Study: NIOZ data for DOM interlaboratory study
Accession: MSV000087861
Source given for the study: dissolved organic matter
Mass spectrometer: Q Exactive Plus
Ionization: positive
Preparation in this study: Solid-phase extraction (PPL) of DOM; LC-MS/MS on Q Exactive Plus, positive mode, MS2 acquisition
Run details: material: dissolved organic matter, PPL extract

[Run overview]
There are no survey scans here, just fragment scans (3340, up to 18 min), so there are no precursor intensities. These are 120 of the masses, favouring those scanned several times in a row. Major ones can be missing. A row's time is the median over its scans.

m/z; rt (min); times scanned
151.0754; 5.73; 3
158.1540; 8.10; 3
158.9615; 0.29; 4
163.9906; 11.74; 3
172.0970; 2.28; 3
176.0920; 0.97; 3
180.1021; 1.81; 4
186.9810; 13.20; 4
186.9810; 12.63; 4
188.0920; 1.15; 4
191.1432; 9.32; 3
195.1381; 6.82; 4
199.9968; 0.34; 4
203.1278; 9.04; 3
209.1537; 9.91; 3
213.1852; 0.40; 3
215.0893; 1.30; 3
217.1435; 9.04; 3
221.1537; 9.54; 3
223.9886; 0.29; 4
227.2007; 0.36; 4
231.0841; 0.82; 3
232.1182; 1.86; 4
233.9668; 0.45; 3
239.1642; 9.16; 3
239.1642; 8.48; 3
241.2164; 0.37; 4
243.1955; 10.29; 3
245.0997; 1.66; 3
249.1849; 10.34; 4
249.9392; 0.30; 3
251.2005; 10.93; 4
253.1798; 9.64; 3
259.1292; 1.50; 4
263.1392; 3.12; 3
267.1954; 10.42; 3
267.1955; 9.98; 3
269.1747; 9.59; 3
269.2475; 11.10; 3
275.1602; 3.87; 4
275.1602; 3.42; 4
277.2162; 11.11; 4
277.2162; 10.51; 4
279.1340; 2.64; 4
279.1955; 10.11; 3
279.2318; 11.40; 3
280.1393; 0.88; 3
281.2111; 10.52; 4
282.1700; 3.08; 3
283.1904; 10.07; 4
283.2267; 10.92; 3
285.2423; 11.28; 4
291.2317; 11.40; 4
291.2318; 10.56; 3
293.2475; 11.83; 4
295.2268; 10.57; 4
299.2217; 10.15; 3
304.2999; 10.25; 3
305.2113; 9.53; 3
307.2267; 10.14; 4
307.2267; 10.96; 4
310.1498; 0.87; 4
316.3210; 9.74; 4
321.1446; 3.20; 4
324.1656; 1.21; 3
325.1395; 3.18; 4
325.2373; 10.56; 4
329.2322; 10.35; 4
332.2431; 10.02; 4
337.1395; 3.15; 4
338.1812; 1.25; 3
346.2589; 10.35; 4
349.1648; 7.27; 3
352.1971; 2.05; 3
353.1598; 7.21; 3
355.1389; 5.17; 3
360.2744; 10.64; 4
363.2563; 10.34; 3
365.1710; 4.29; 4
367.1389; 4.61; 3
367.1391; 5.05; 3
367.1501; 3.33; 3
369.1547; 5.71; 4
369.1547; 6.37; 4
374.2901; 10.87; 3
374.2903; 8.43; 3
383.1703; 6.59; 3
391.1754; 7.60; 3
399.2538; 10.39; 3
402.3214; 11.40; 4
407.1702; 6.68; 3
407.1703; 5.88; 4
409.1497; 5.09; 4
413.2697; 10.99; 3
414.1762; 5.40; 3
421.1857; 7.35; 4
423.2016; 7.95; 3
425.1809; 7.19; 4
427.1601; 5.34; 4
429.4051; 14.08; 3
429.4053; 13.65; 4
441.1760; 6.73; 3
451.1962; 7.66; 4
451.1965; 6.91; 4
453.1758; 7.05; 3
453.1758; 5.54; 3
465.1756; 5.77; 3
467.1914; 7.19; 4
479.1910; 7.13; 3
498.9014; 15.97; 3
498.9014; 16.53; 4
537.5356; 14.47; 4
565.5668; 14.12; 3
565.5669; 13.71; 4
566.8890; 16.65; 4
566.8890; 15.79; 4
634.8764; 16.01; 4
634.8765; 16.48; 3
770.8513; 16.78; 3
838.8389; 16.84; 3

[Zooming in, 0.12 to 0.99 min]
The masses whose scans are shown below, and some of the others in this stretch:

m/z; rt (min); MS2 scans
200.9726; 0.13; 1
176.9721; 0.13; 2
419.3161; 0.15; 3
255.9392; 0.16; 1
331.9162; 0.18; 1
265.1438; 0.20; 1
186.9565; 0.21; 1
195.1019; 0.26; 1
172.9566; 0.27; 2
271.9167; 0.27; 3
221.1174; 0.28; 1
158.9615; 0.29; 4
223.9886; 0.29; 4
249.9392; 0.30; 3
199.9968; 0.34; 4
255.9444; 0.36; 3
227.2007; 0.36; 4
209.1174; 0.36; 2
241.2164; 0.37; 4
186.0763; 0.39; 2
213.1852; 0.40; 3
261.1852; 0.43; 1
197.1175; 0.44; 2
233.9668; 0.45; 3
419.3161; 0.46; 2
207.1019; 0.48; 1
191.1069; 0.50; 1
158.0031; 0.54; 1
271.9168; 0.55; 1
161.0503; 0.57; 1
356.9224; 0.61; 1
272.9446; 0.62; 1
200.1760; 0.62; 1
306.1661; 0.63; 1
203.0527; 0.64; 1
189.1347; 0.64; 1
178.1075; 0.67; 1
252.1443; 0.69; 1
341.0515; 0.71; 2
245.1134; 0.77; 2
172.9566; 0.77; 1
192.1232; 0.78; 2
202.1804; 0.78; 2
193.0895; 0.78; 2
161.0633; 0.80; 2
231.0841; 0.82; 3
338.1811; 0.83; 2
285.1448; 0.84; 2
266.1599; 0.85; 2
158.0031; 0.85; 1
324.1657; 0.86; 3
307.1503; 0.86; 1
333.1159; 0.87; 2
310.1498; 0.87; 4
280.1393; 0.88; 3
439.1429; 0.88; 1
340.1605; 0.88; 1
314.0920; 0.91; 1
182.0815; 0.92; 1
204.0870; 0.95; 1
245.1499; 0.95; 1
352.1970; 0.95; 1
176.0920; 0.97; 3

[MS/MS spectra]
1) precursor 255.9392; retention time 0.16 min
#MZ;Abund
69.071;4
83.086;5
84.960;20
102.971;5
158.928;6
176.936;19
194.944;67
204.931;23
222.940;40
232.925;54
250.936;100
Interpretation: Reads as inorganic or metal-containing ion. (p = 0.80)

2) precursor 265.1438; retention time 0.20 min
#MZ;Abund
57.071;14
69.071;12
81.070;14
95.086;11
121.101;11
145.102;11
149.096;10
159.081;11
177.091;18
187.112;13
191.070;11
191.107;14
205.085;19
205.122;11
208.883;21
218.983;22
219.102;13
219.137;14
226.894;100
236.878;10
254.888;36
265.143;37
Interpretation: Ion formula C15H21O4+; adduct and structure open.

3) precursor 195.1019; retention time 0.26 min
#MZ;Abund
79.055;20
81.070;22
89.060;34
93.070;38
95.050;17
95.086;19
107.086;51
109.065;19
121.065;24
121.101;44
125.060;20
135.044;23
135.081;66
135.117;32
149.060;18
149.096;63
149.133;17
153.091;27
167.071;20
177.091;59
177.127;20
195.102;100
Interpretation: Ion formula C11H15O3+; adduct and structure open. (p = 1.00).
Fragment ions:
- 79.055 C6H7+
- 81.070 C6H9+
- 93.070 C7H9+
- 95.050 C6H7O+
- 95.086 C7H11+
- 107.086 C8H11+ loss of C3H4O3
- 109.065 C7H9O+ loss of C4H6O2
- 121.065 C8H9O+ loss of C3H6O2
- 121.101 C9H13+ loss of C2H2O3
- 125.060 C7H9O2+ loss of C4H6O
- 135.044 C8H7O2+ loss of C3H8O
- 135.081 C9H11O+ loss of C2H4O2
- 149.060 C9H9O2+ loss of C2H6O
- 149.096 C10H13O+ loss of CH2O2
- 153.091 C9H13O2+ loss of C2H2O
- 167.071 C9H11O3+ loss of C2H4
- 177.091 C11H13O2+ loss of H2O
- 195.102 precursor

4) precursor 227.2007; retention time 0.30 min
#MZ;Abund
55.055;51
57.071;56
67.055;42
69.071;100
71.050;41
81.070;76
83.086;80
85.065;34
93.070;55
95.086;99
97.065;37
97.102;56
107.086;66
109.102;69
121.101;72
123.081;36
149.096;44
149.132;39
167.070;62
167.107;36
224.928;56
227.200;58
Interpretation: C14H27O2+; most likely C14H26O2 as [M+H]+. No structure assigned. (p = 1.00).
Fragment ions:
- 55.055 C4H7+
- 57.071 C4H9+
- 67.055 C5H7+
- 69.071 C5H9+
- 71.050 C4H7O+
- 81.070 C6H9+
- 83.086 C6H11+
- 85.065 C5H9O+
- 93.070 C7H9+
- 95.086 C7H11+
- 97.065 C6H9O+
- 97.102 C7H13+
- 107.086 C8H11+
- 109.102 C8H13+
- 121.101 C9H13+
- 123.081 C8H11O+
- 149.132 C11H17+
- 227.200 precursor

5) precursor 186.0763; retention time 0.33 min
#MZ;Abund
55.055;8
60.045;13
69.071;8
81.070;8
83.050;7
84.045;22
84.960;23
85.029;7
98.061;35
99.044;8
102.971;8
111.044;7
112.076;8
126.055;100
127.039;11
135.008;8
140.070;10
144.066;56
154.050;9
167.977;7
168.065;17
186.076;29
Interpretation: Ion formula C8H12NO4+; adduct and structure open. (p = 0.99).
Fragment ions:
- 55.055 C4H7+
- 60.045 C2H6NO+
- 69.071 C5H9+
- 81.070 C6H9+
- 83.050 C5H7O+
- 84.045 C4H6NO+
- 85.029 C4H5O2+
- 98.061 C5H8NO+ loss of C3H4O3
- 99.044 C5H7O2+ loss of C3H5NO2
- 111.044 C6H7O2+ loss of C2H5NO2
- 112.076 C6H10NO+ loss of C2H2O3
- 126.055 C6H8NO2+ loss of C2H4O2
- 127.039 C6H7O3+ loss of C2H5NO
- 140.070 C7H10NO2+ loss of CH2O2
- 144.066 C6H10NO3+ loss of C2H2O
- 154.050 C7H8NO3+ loss of CH4O
- 186.076 precursor

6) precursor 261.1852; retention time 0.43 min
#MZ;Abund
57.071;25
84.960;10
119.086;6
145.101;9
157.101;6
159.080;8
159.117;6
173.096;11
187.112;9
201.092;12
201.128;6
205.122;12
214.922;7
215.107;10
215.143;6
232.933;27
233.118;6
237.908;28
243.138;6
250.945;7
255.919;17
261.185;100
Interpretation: Ion formula probably C17H25O2+. A better scan would help confirm this.

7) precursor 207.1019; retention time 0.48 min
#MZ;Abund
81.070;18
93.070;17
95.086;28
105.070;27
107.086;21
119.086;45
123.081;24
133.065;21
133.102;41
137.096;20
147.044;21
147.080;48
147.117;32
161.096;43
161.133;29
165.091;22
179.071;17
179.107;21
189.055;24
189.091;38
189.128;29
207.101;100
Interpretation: Ion formula C12H15O3+; adduct and structure open. (p = 1.00).
Fragment ions:
- 81.070 C6H9+
- 93.070 C7H9+
- 95.086 C7H11+
- 105.070 C8H9+
- 107.086 C8H11+
- 119.086 C9H11+ loss of C3H4O3
- 123.081 C8H11O+ loss of C4H4O2
- 133.065 C9H9O+ loss of C3H6O2
- 133.102 C10H13+ loss of C2H2O3
- 137.096 C9H13O+ loss of C3H2O2
- 147.044 C9H7O2+ loss of C3H8O
- 147.080 C10H11O+ loss of C2H4O2
- 161.096 C11H13O+ loss of CH2O2
- 165.091 C10H13O2+ loss of C2H2O
- 179.071 C10H11O3+ loss of C2H4
- 179.107 C11H15O2+ loss of CO
- 189.091 C12H13O2+ loss of H2O
- 207.101 precursor

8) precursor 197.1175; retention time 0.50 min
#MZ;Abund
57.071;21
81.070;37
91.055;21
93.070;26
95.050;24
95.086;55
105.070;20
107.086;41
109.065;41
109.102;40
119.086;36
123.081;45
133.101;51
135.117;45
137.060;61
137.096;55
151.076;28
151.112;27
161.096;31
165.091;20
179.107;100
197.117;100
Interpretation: C11H17O3+; most likely C11H16O3 as [M+H]+. No structure assigned. (p = 0.75).
Fragment ions:
- 57.071 C4H9+
- 81.070 C6H9+
- 91.055 C7H7+
- 93.070 C7H9+
- 95.050 C6H7O+
- 95.086 C7H11+
- 105.070 C8H9+ loss of C3H8O3
- 107.086 C8H11+ loss of C3H6O3
- 109.065 C7H9O+ loss of C4H8O2
- 109.102 C8H13+ loss of C3H4O3
- 119.086 C9H11+ loss of C2H6O3
- 123.081 C8H11O+ loss of C3H6O2
- 133.101 C10H13+ loss of CH2O2 + H2O
- 135.117 C10H15+ loss of CH2O3
- 137.060 C8H9O2+ loss of C3H8O
- 137.096 C9H13O+ loss of C2H4O2
- 151.076 C9H11O2+ loss of C2H6O
- 151.112 C10H15O+ loss of CH2O2
- 161.096 C11H13O+ loss of 2 H2O
- 165.091 C10H13O2+ loss of CH4O
- 179.107 C11H15O2+ loss of H2O
- 197.117 precursor
Structure candidates for C11H16O3 [M+H]+, most likely first:
- Loliolide, CC1(C)CC(O)CC2(C)OC(=O)C=C12, p=0.14
- not listed, p=0.86

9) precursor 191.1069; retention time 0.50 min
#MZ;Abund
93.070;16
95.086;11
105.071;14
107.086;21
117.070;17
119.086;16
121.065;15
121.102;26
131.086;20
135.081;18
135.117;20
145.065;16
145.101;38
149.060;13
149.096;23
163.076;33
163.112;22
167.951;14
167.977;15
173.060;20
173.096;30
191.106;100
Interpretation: Ion formula C12H15O2+; adduct and structure open. (p = 0.99).
Fragment ions:
- 93.070 C7H9+ loss of C5H6O2
- 95.086 C7H11+ loss of C5H4O2
- 105.071 C8H9+ loss of C4H6O2
- 107.086 C8H11+ loss of C4H4O2
- 117.070 C9H9+ loss of C3H6O2
- 119.086 C9H11+ loss of C3H4O2
- 121.065 C8H9O+ loss of C4H6O
- 121.102 C9H13+ loss of C3H2O2
- 131.086 C10H11+ loss of C2H4O2
- 135.081 C9H11O+ loss of C3H4O
- 135.117 C10H15+ loss of C2O2
- 145.065 C10H9O+ loss of C2H6O
- 145.101 C11H13+ loss of CH2O2
- 149.060 C9H9O2+ loss of C3H6
- 149.096 C10H13O+ loss of C2H2O
- 163.076 C10H11O2+ loss of C2H4
- 163.112 C11H15O+ loss of CO
- 173.096 C12H13O+ loss of H2O
- 191.106 precursor

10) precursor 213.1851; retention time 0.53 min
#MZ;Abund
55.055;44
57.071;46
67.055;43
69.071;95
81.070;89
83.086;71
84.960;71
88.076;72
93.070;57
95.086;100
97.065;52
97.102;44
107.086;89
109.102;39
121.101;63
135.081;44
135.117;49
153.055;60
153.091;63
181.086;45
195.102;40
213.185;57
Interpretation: C13H25O2+; most likely C13H24O2 as [M+H]+. No structure assigned. (p = 0.98).
Fragment ions:
- 55.055 C4H7+
- 57.071 C4H9+
- 67.055 C5H7+
- 69.071 C5H9+
- 81.070 C6H9+
- 83.086 C6H11+
- 93.070 C7H9+
- 95.086 C7H11+
- 97.065 C6H9O+
- 97.102 C7H13+
- 107.086 C8H11+
- 109.102 C8H13+
- 135.117 C10H15+
- 213.185 precursor

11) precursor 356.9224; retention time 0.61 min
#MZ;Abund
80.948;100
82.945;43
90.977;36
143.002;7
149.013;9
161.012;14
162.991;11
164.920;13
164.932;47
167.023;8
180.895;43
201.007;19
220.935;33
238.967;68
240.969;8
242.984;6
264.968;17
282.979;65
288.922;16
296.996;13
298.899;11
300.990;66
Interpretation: Reads as inorganic or metal-containing ion. (p = 0.80)

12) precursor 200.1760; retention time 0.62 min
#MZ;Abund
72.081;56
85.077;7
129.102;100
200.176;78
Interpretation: Ion formula C10H22N3O+; adduct and structure open. (p = 0.97).
Fragment ions:
- 72.081 C4H10N+
- 85.077 C4H9N2+
- 129.102 C6H13N2O+ loss of C4H9N
- 200.176 precursor

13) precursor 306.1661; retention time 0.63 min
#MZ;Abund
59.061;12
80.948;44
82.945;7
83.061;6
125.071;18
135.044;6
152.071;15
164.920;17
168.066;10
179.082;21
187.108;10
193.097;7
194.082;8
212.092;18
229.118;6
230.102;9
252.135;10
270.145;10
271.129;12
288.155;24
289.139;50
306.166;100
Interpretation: C12H24N3O6+; most likely C12H23N3O6 as [M+H]+. No structure assigned. (p = 0.83).
Fragment ions:
- 59.061 C2H7N2+
- 83.061 C4H7N2+
- 125.071 C6H9N2O+
- 135.044 C8H7O2+
- 152.071 C8H10NO2+
- 168.066 C8H10NO3+
- 179.082 C9H11N2O2+
- 187.108 C8H15N2O3+
- 193.097 C10H13N2O2+
- 194.082 C10H12NO3+
- 212.092 C10H14NO4+
- 229.118 C10H17N2O4+ loss of C2H7NO2
- 230.102 C10H16NO5+ loss of C2H8N2O
- 252.135 C12H18N3O3+ loss of 3 H2O
- 271.129 C12H19N2O5+ loss of H2O + NH3
- 288.155 C12H22N3O5+ loss of H2O
- 289.139 C12H21N2O6+ loss of NH3
- 306.166 precursor

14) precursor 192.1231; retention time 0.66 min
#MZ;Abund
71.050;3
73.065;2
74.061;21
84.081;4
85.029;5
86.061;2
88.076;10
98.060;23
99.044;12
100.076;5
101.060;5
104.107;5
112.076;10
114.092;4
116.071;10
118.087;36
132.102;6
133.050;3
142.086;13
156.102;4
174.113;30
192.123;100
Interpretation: C8H18NO4+; most likely C8H17NO4 as [M+H]+. No structure assigned. (p = 0.92).
Fragment ions:
- 71.050 C4H7O+
- 73.065 C4H9O+
- 74.061 C3H8NO+
- 84.081 C5H10N+
- 85.029 C4H5O2+
- 86.061 C4H8NO+
- 88.076 C4H10NO+
- 98.060 C5H8NO+
- 99.044 C5H7O2+
- 100.076 C5H10NO+ loss of C3H8O3
- 101.060 C5H9O2+ loss of C3H9NO2
- 104.107 C5H14NO+ loss of C3H4O3
- 112.076 C6H10NO+
- 114.092 C6H12NO+ loss of C2H6O3
- 116.071 C5H10NO2+ loss of C3H8O2
- 118.087 C5H12NO2+ loss of C3H6O2
- 132.102 C6H14NO2+ loss of C2H4O2
- 133.050 C5H9O4+ loss of C3H9N
- 142.086 C7H12NO2+
- 156.102 C8H14NO2+ loss of 2 H2O
- 174.113 C8H16NO3+ loss of H2O
- 192.123 precursor

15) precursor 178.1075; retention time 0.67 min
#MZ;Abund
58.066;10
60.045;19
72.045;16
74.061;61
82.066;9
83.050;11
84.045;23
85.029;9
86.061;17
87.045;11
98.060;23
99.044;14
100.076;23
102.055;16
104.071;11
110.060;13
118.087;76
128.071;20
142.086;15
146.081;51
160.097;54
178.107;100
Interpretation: C7H16NO4+; most likely C7H15NO4 as [M+H]+. No structure assigned. (p = 0.95).
Fragment ions:
- 58.066 C3H8N+
- 60.045 C2H6NO+
- 72.045 C3H6NO+
- 74.061 C3H8NO+
- 82.066 C5H8N+
- 83.050 C5H7O+
- 84.045 C4H6NO+
- 85.029 C4H5O2+
- 86.061 C4H8NO+ loss of C3H8O3
- 87.045 C4H7O2+ loss of C3H9NO2
- 98.060 C5H8NO+
- 99.044 C5H7O2+
- 100.076 C5H10NO+ loss of C2H6O3
- 102.055 C4H8NO2+ loss of C3H8O2
- 104.071 C4H10NO2+ loss of C3H6O2
- 110.060 C6H8NO+
- 118.087 C5H12NO2+ loss of C2H4O2
- 128.071 C6H10NO2+
- 142.086 C7H12NO2+ loss of 2 H2O
- 146.081 C6H12NO3+ loss of CH4O
- 160.097 C7H14NO3+ loss of H2O
- 178.107 precursor
Structure candidates for C7H15NO4 [M+H]+, most likely first:
- CC(CO)NC(C(=O)O)C(C)O, p=0.35
- not listed, p=0.65

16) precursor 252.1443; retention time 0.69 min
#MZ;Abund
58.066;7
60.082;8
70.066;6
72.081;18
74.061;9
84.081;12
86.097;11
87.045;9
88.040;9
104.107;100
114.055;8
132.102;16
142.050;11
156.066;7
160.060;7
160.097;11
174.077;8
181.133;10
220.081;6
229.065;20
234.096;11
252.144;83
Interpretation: C10H22NO6+; most likely C10H22NO6 as [M]+. No structure assigned. (p = 0.81).
Fragment ions:
- 58.066 C3H8N+
- 60.082 C3H10N+
- 70.066 C4H8N+
- 72.081 C4H10N+
- 74.061 C3H8NO+
- 84.081 C5H10N+
- 86.097 C5H12N+
- 87.045 C4H7O2+
- 88.040 C3H6NO2+
- 104.107 C5H14NO+
- 114.055 C5H8NO2+
- 132.102 C6H14NO2+
- 156.066 C7H10NO3+
- 160.097 C7H14NO3+ loss of C3H8O3
- 174.077 C7H12NO4+
- 252.144 precursor
Structure candidates for C10H22NO6 [M]+, most likely first:
- C[N+](C)(C)CCOC(=O)C(O)C(O)C(O)CO (in silico), p=0.16
- not listed, p=0.84

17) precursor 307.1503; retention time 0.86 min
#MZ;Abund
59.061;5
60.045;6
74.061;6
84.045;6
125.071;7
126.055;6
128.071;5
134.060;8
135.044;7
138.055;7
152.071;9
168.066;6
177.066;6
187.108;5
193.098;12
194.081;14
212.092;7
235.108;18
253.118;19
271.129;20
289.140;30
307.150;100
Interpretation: C12H23N2O7+; most likely C12H22N2O7 as [M+H]+. No structure assigned. (p = 0.96).
Fragment ions:
- 59.061 C2H7N2+
- 60.045 C2H6NO+
- 74.061 C3H8NO+
- 84.045 C4H6NO+
- 125.071 C6H9N2O+
- 126.055 C6H8NO2+
- 128.071 C6H10NO2+
- 134.060 C8H8NO+
- 135.044 C8H7O2+
- 138.055 C7H8NO2+
- 152.071 C8H10NO2+
- 168.066 C8H10NO3+
- 177.066 C9H9N2O2+
- 187.108 C8H15N2O3+
- 193.098 C10H13N2O2+
- 194.081 C10H12NO3+
- 212.092 C10H14NO4+
- 235.108 C12H15N2O3+
- 253.118 C12H17N2O4+ loss of 3 H2O
- 271.129 C12H19N2O5+ loss of 2 H2O
- 289.140 C12H21N2O6+ loss of H2O
- 307.150 precursor

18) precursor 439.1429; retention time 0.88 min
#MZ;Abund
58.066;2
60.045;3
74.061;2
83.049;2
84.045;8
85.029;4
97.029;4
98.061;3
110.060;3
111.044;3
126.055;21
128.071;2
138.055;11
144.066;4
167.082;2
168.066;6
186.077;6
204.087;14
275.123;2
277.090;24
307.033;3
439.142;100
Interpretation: By mass alone: 168.066 C8H10NO3+, 167.082 C8H11N2O2+, 144.066 C6H10NO3+, 138.055 C7H8NO2+, 128.071 C6H10NO2+, 126.055 C6H8NO2+, 111.044 C6H7O2+, 110.060 C6H8NO+, 98.061 C5H8NO+, 97.029 C5H5O2+, 85.029 C4H5O2+, 84.045 C4H6NO+, 83.049 C5H7O+, 74.061 C3H8NO+. Possible markers: 84.045 (glutamate or glutamine fragment).

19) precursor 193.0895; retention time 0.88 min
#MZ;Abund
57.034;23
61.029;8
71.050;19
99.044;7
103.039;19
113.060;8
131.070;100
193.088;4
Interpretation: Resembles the [M+H]+ spectrum of a known compound (C[S+](C)CCC(O)CC(=O)[O-], m/z 179.0736); the precursor differs by +CH2. So [M+H]+ of C8H16O3S. The scaffold is a hypothesis.
Fragment ions:
- 57.034 C3H5O+
- 61.029 C2H5O2+
- 71.050 C4H7O+
- 99.044 C5H7O2+
- 103.039 C4H7O3+ loss of C4H10S
- 113.060 C6H9O2+
- 131.070 C6H11O3+ loss of C2H6S
- 193.088 precursor

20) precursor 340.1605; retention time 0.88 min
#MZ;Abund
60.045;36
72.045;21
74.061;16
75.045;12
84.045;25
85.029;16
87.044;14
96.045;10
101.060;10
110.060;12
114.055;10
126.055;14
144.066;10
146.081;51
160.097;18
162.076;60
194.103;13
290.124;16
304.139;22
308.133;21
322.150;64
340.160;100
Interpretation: Ion formula C13H26NO9+; adduct and structure open. (p = 0.99).
Fragment ions:
- 60.045 C2H6NO+
- 72.045 C3H6NO+
- 74.061 C3H8NO+
- 75.045 C3H7O2+
- 84.045 C4H6NO+
- 85.029 C4H5O2+
- 87.044 C4H7O2+
- 96.045 C5H6NO+
- 101.060 C5H9O2+
- 110.060 C6H8NO+
- 114.055 C5H8NO2+
- 126.055 C6H8NO2+
- 144.066 C6H10NO3+
- 146.081 C6H12NO3+
- 160.097 C7H14NO3+
- 162.076 C6H12NO4+
- 194.103 C7H16NO5+
- 290.124 C12H20NO7+
- 322.150 C13H24NO8+ loss of H2O
- 340.160 precursor

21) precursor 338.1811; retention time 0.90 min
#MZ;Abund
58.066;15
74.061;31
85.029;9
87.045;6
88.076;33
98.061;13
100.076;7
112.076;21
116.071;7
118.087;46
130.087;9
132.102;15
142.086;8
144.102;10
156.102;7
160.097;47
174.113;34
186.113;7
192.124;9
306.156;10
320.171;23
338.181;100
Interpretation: Ion formula C14H28NO8+; adduct and structure open. (p = 0.98).
Fragment ions:
- 58.066 C3H8N+
- 74.061 C3H8NO+
- 85.029 C4H5O2+
- 87.045 C4H7O2+
- 88.076 C4H10NO+
- 98.061 C5H8NO+
- 100.076 C5H10NO+
- 112.076 C6H10NO+
- 116.071 C5H10NO2+
- 118.087 C5H12NO2+
- 130.087 C6H12NO2+
- 132.102 C6H14NO2+
- 142.086 C7H12NO2+
- 144.102 C7H14NO2+
- 156.102 C8H14NO2+
- 160.097 C7H14NO3+
- 174.113 C8H16NO3+
- 186.113 C9H16NO3+
- 192.124 C8H18NO4+
- 306.156 C13H24NO7+ loss of CH4O
- 320.171 C14H26NO7+ loss of H2O
- 338.181 precursor

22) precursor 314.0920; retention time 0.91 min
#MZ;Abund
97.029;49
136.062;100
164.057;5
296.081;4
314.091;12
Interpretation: [M+H]+ of 5'-Deoxy-5'-(methylsulfinyl)adenosine (C11H15N5O4S); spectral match. CS(=O)CC1OC(n2cnc3c(N)ncnc32)C(O)C1O.
Fragment ions:
- 97.029 C5H5O2+
- 136.062 C5H6N5+ protonated adenine
- 164.057 C6H6N5O+
- 314.091 precursor

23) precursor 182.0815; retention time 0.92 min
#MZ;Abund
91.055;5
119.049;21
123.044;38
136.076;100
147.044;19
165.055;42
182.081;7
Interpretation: [M+H]+, C9H11NO3, c1(CC(N)C(=O)O)ccc(O)cc1, Tyrosine [level 2].
Fragment ions:
- 91.055 C7H7+ loss of C2H5NO3
- 119.049 C8H7O+ loss of CH5NO2
- 123.044 C7H7O2+ loss of C2H5NO
- 136.076 C8H10NO+ loss of CH2O2
- 147.044 C9H7O2+ loss of H2O + NH3
- 165.055 C9H9O3+ loss of NH3
- 182.081 precursor

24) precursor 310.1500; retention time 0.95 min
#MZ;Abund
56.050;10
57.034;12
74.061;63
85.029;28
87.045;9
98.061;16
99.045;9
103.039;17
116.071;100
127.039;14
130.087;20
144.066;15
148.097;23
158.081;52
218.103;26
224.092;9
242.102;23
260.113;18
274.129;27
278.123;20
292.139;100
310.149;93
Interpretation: Ion formula C12H24NO8+; adduct and structure open. (p = 1.00).
Fragment ions:
- 56.050 C3H6N+
- 57.034 C3H5O+
- 74.061 C3H8NO+
- 85.029 C4H5O2+
- 87.045 C4H7O2+
- 98.061 C5H8NO+
- 99.045 C5H7O2+
- 103.039 C4H7O3+
- 116.071 C5H10NO2+
- 127.039 C6H7O3+
- 130.087 C6H12NO2+
- 144.066 C6H10NO3+
- 148.097 C6H14NO3+
- 158.081 C7H12NO3+
- 218.103 C9H16NO5+ loss of C3H8O3
- 224.092 C11H14NO4+
- 242.102 C11H16NO5+
- 260.113 C11H18NO6+
- 274.129 C12H20NO6+ loss of 2 H2O
- 292.139 C12H22NO7+ loss of H2O
- 310.149 precursor

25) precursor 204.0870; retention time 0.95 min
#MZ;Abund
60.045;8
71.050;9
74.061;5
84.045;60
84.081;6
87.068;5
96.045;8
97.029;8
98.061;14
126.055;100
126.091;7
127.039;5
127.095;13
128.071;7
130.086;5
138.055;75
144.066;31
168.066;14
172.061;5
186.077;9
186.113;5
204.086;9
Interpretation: [M+H-H2O]+ of C8H15NO6; probably N-acetylglucosamine, CC(=O)NC1C(O)OC(CO)C(O)C1O or a near isomer. (p = 0.76).
Fragment ions:
- 60.045 C2H6NO+
- 71.050 C4H7O+
- 74.061 C3H8NO+
- 84.045 C4H6NO+
- 84.081 C5H10N+
- 96.045 C5H6NO+
- 97.029 C5H5O2+
- 98.061 C5H8NO+
- 126.055 C6H8NO2+ loss of C2H6O3
- 126.091 C7H12NO+ loss of CH2O4
- 127.039 C6H7O3+ loss of C2H7NO2
- 128.071 C6H10NO2+ loss of C2H4O3
- 130.086 C6H12NO2+ loss of C2H2O3
- 138.055 C7H8NO2+
- 144.066 C6H10NO3+ loss of C2H4O2
- 168.066 C8H10NO3+ loss of 2 H2O
- 172.061 C7H10NO4+ loss of CH4O
- 186.077 C8H12NO4+ loss of H2O
- 204.086 precursor
Structure candidates for C8H15NO6 [M+H-H2O]+, most likely first:
- N-acetylglucosamine, CC(=O)NC1C(O)OC(CO)C(O)C1O, p=0.44
- N-Acetyl-D-Mannosamine, CC(=O)NC(C=O)C(O)C(O)C(O)CO, p=0.05
- not listed, p=0.51

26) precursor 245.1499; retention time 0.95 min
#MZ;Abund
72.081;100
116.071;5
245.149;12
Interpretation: Ion formula C11H21N2O4+; adduct and structure open. (p = 0.98).
Fragment ions:
- 72.081 C4H10N+
- 116.071 C5H10NO2+
- 245.149 precursor

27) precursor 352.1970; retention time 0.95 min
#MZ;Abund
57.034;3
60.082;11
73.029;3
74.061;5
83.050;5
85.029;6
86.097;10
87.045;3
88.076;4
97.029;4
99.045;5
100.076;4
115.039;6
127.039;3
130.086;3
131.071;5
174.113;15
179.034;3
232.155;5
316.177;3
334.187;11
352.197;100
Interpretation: Ion formula C15H30NO8+; adduct and structure open. (p = 1.00).
Fragment ions:
- 57.034 C3H5O+
- 60.082 C3H10N+
- 73.029 C3H5O2+
- 74.061 C3H8NO+
- 83.050 C5H7O+
- 85.029 C4H5O2+
- 86.097 C5H12N+
- 87.045 C4H7O2+
- 88.076 C4H10NO+
- 97.029 C5H5O2+
- 99.045 C5H7O2+
- 100.076 C5H10NO+
- 115.039 C5H7O3+
- 127.039 C6H7O3+
- 130.086 C6H12NO2+
- 131.071 C6H11O3+
- 174.113 C8H16NO3+
- 179.034 C9H7O4+
- 232.155 C11H22NO4+
- 316.177 C15H26NO6+ loss of 2 H2O
- 334.187 C15H28NO7+ loss of H2O
- 352.197 precursor

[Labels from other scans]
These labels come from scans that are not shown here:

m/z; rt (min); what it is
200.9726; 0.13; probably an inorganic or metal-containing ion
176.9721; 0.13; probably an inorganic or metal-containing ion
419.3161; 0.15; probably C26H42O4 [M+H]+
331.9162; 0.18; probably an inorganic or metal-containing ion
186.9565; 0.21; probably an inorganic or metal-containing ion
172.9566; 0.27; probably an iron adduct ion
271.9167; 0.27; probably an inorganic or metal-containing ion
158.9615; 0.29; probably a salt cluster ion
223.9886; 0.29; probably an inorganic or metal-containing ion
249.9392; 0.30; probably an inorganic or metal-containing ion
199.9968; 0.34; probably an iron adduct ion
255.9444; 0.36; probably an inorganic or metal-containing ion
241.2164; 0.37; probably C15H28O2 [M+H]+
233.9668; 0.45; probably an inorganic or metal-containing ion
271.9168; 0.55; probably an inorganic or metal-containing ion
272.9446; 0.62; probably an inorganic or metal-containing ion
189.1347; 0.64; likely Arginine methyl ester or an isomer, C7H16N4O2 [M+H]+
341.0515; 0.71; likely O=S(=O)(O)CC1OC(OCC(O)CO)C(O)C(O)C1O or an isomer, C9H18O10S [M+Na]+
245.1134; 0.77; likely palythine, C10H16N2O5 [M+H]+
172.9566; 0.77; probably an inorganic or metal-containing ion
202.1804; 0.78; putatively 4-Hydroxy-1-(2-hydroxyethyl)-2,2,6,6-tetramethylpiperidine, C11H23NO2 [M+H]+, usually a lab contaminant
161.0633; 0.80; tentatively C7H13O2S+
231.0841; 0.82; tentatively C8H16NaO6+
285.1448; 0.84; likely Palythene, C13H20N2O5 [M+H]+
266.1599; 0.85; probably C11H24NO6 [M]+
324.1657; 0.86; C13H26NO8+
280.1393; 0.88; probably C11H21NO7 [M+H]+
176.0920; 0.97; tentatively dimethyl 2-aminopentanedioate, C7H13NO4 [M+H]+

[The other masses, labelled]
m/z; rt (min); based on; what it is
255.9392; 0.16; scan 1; probably an inorganic or metal-containing ion
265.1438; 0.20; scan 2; probably C15H21O4+
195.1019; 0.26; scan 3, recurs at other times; C11H15O3+ (perhaps background, or a peak's tail)
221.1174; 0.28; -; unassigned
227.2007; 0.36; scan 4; probably C14H26O2 [M+H]+
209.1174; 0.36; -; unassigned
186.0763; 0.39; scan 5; C8H12NO4+
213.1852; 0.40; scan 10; probably C13H24O2 [M+H]+
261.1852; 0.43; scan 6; tentatively C17H25O2+
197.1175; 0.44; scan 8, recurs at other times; probably C11H16O3 [M+H]+ (perhaps background, or a peak's tail)
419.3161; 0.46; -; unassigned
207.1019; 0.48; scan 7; C12H15O3+
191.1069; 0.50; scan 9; C12H15O2+
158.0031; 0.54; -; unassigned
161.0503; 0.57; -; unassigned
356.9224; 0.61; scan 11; probably an inorganic or metal-containing ion
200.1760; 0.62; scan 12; C10H22N3O+
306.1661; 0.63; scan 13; probably C12H23N3O6 [M+H]+
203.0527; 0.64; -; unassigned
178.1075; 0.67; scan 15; probably C7H15NO4 [M+H]+
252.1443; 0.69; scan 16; probably C10H22NO6 [M]+
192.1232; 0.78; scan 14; probably C8H17NO4 [M+H]+
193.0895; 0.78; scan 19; probably C8H16O3S [M+H]+
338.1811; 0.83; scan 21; C14H28NO8+
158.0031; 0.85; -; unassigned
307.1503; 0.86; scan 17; probably C12H22N2O7 [M+H]+
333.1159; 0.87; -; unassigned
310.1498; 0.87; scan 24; C12H24NO8+
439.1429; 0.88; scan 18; unassigned
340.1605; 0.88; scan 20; C13H26NO9+
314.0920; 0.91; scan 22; putatively 5'-Deoxy-5'-(methylsulfinyl)adenosine, C11H15N5O4S [M+H]+
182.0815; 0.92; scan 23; putatively Tyrosine, C9H11NO3 [M+H]+
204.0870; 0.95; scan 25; likely N-acetylglucosamine or an isomer, C8H15NO6 [M+H-H2O]+
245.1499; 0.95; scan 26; C11H21N2O4+
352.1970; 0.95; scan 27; C15H30NO8+